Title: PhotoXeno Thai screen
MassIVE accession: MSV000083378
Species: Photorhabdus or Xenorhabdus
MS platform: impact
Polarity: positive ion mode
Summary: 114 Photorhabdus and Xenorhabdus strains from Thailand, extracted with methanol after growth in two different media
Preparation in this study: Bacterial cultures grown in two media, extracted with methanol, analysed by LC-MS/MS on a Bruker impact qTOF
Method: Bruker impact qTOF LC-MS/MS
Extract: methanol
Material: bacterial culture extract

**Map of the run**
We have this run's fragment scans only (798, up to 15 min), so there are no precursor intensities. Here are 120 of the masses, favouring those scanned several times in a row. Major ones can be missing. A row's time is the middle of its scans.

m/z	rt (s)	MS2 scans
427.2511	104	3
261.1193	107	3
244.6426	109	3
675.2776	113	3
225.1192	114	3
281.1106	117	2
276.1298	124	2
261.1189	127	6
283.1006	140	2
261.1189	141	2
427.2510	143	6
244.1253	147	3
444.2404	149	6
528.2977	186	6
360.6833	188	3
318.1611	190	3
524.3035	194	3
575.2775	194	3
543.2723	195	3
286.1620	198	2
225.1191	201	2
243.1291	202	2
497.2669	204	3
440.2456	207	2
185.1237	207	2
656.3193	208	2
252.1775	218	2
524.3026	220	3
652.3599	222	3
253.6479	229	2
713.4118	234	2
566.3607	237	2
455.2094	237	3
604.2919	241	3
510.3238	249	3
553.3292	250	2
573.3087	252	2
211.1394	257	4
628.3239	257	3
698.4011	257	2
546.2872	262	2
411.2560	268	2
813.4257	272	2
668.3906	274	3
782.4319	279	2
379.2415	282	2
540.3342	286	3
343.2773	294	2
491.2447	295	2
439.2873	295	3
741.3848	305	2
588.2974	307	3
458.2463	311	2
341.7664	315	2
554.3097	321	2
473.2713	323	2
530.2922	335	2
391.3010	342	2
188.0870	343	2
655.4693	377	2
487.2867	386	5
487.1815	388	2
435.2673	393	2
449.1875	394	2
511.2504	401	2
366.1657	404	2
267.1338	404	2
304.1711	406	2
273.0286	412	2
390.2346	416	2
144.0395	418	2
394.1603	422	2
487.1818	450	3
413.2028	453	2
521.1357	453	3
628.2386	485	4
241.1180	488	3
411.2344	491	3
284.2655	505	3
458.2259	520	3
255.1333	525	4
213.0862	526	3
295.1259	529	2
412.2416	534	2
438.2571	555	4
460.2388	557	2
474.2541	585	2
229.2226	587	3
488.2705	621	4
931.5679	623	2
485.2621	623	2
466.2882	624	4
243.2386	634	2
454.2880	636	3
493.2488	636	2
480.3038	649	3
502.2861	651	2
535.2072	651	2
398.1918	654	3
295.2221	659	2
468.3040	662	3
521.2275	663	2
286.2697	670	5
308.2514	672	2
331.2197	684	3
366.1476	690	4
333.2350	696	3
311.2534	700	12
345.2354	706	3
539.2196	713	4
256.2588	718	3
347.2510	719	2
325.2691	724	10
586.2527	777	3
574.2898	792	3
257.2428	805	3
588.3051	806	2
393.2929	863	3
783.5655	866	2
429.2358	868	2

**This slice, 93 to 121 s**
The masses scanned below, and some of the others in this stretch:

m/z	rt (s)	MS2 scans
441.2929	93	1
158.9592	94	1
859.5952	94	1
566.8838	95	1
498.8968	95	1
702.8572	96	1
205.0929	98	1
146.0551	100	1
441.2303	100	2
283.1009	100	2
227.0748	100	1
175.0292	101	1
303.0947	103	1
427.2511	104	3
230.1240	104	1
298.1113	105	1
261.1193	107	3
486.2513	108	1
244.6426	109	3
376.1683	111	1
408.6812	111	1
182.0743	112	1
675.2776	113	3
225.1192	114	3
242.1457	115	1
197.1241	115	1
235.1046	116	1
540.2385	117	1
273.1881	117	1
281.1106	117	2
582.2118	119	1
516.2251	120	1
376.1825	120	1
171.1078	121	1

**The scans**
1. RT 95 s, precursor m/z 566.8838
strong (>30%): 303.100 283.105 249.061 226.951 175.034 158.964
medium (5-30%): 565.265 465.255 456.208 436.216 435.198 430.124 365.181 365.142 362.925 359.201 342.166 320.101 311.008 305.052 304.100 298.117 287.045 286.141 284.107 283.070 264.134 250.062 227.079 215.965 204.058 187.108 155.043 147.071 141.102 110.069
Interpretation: Likely inorganic or metal-containing ion. This scan alone may not settle the call.

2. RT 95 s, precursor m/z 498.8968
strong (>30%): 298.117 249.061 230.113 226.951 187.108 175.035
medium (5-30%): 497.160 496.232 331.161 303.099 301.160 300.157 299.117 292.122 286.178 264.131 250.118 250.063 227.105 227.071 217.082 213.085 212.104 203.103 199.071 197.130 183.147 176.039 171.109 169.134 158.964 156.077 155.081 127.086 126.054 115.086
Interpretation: Likely salt cluster ion. This scan alone may not settle the call.

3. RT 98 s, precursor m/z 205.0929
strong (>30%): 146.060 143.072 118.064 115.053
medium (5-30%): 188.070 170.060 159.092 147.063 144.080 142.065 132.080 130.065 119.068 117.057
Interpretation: [M+H]+ of C11H12N2O2, probably Tryptophan, NC(Cc1c[nH]c2ccccc12)C(=O)O.
Possible structures for C11H12N2O2 [M+H]+ (probability):
- 72% Tryptophan, NC(Cc1c[nH]c2ccccc12)C(=O)O
- 28% other
Peak formulas, by exact mass:
- 188.070: C11H10NO2+
- 170.060: C11H8NO+
- 159.092: C10H11N2+ tryptophan immonium
- 146.060: C9H8NO+
- 144.080: C10H10N+
- 142.065: C10H8N+
- 132.080: C9H10N+
- 130.065: C9H8N+ indolylmethyl (quinolinium)
- 118.064: C8H8N+
- 115.053: C9H7+

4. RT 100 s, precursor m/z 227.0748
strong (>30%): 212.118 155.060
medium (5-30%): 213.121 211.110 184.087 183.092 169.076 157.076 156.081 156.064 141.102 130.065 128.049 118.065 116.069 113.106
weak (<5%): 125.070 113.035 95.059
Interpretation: Elutes with scan 3, and together they fit one molecule, C11H12N2O2, as [M+H]+ there and [M+Na]+ here. That would make the ion C11H12N2NaO2+.

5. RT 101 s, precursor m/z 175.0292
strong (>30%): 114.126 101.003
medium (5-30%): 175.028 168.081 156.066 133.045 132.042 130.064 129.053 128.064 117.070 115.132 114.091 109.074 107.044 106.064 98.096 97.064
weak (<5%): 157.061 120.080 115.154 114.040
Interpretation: Formula: undetermined. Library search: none.

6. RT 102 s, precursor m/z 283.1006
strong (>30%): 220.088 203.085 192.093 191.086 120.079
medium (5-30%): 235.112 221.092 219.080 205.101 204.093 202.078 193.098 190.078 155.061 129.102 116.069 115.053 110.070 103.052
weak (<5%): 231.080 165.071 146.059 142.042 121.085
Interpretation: Composition C14H16N2NaO3+; not identified further. Another ion of the same compound would help confirm this. Much of the strong signal is not assigned to this ion.

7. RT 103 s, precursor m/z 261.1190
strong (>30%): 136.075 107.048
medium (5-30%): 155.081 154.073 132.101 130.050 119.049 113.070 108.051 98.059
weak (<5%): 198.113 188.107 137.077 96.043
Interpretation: Likely cyclo(tyrosyl-prolyl), O=C1NC(Cc2ccc(O)cc2)C(=O)N2CCCC12 or a close isomer (C14H16N2O3, [M+H]+).
Peak formulas, by exact mass:
- 188.107: C12H14NO+
- 155.081: C7H11N2O2+
- 136.075: C8H10NO+
- 130.050: C5H8NO3+
- 119.049: C8H7O+
- 113.070: C5H9N2O+
- 107.048: C7H7O+
- 98.059: C5H8NO+
- 96.043: C5H6NO+

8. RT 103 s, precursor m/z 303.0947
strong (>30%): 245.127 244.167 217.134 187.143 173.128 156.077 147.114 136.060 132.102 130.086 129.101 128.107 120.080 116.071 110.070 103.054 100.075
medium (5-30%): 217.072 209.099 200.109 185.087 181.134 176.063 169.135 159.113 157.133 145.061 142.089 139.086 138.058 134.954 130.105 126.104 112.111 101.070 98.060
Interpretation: Fragments with one fitting formula: 116.071 C5H10NO2+, 112.111 C7H14N+, 101.070 C4H9N2O+. Candidate ion formulas, none certain: C15H15N2O5+ 0.34. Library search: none.

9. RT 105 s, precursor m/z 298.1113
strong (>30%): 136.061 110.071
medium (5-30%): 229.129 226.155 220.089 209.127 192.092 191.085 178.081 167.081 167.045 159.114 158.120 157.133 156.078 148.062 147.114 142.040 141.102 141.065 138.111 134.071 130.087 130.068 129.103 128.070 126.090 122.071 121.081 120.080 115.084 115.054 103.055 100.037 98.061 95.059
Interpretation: Tentative composition C11H16N5O5+. This scan alone may not settle the call.
Peak formulas, by exact mass:
- 220.089: C7H14N3O5+
- 178.081: C5H12N3O4+
- 167.081: C8H11N2O2+
- 167.045: C7H7N2O3+
- 148.062: C6H6N5+
- 141.102: C7H13N2O+
- 141.065: C6H9N2O2+
- 136.061: C5H6N5+
- 134.071: C7H8N3+
- 130.087: C6H12NO2+
- 129.103: C6H13N2O+
- 128.070: C6H10NO2+
- 126.090: C7H12NO+
- 122.071: C6H8N3+
- 110.071: C5H8N3+
- 103.055: C8H7+
- 98.061: C5H8NO+
- 95.059: C5H7N2+

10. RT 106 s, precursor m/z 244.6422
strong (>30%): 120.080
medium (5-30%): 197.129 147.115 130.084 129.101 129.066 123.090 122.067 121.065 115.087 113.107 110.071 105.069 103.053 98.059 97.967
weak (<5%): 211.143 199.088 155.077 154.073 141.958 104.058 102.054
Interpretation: Formula: undetermined. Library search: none.

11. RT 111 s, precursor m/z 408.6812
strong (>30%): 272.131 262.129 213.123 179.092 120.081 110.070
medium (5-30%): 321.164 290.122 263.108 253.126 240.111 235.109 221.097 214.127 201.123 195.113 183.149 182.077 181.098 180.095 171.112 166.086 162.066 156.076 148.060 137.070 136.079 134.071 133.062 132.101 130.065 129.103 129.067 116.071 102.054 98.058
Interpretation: Fragments with one fitting formula: 116.071 C5H10NO2+, 102.054 C4H8NO2+. Formula: undetermined. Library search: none.

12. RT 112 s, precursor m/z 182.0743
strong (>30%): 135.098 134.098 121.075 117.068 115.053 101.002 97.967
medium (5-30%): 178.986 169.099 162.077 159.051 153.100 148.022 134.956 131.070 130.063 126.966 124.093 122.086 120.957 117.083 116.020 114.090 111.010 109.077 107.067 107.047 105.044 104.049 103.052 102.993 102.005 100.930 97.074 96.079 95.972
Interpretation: Fragments with one fitting formula: 109.077 C6H9N2+. Formula: undetermined. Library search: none.

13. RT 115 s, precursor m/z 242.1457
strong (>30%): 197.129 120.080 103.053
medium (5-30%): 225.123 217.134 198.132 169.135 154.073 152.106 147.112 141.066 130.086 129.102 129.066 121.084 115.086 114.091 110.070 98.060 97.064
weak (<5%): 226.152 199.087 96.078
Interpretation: Candidate ion formulas, none certain: C11H20N3O3+ 0.64. The first would be C11H19N3O3 as [M+H]+. Assuming C11H20N3O3+: fragments: 225.123 C11H17N2O3+, 197.129 C10H17N2O2+, 169.135 C9H17N2O+, 152.106 C9H14NO+, 147.112 C6H15N2O2+, 141.066 C6H9N2O2+, 130.086 C6H12NO2+, 129.102 C6H13N2O+, 129.066 C5H9N2O2+, 115.086 C5H11N2O+, 114.091 C6H12NO+, 110.070 C5H8N3+, 103.053 C8H7+, 98.060 C5H8NO+, 97.064 C6H9O+. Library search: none.

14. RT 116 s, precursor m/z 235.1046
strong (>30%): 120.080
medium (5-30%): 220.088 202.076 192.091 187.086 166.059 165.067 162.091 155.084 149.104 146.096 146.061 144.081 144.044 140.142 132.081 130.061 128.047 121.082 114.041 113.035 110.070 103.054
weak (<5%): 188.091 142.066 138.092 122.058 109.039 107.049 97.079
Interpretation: Candidate ion formulas, none certain: C12H15N2O3+ 0.20. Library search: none.

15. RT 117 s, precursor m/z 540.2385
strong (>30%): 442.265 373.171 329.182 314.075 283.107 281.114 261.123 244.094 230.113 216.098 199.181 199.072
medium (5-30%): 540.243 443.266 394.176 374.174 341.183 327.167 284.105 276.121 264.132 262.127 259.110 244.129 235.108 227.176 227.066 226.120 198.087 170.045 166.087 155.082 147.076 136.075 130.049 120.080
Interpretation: Likely formula C20H38N5O10P ([M+H]+, ion C20H39N5O10P+). This scan alone may not settle the call.
Peak formulas, by exact mass:
- 540.243: precursor
- 442.265: C20H36N5O6+
- 314.075: C8H17N3O8P+
- 199.181: C11H23N2O+
- 166.087: C9H12NO2+
- 147.076: C5H11N2O3+
- 130.049: C5H8NO3+

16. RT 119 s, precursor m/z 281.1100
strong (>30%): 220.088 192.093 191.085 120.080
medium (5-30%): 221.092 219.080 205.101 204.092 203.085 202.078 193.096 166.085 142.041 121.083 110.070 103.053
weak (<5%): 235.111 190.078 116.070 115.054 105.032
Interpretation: Composition C13H17N2O5+; not identified further. This scan alone may not settle the call. Much of the strong signal is not assigned to this ion.

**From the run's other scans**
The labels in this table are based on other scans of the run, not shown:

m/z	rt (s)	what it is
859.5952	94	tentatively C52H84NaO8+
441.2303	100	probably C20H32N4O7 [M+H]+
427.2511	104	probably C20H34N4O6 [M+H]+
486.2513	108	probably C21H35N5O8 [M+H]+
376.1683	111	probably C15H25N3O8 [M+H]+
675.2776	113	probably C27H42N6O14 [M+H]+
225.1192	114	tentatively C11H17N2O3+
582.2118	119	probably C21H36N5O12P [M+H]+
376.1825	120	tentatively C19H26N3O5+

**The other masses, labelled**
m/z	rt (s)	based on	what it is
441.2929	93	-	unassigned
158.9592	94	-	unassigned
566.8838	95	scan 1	probably an inorganic or metal-containing ion
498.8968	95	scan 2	probably a salt cluster ion
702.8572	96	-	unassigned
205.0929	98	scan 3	likely Tryptophan, C11H12N2O2 [M+H]+
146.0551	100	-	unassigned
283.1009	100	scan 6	probably C14H16N2NaO3+ (the spectrum may be mixed)
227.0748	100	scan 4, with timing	probably [M+Na]+ of the molecule that gives 205.0929 (likely Tryptophan)
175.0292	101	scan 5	unassigned
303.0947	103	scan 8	unassigned
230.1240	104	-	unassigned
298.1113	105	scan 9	tentatively C11H16N5O5+
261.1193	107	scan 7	likely cyclo(tyrosyl-prolyl) or an isomer, C14H16N2O3 [M+H]+
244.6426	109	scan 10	unassigned
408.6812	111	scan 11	unassigned
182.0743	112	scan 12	unassigned
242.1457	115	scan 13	unassigned
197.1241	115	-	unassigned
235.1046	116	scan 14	unassigned
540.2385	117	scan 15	probably C20H38N5O10P [M+H]+
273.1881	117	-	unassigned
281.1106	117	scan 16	probably C13H17N2O5+ (the spectrum may be mixed)
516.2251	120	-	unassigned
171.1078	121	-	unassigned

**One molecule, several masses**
- At 98 s, 2 masses probably come from one molecule, likely Tryptophan (C11H12N2O2): 205.0929 [M+H]+ and 227.0748 [M+Na]+.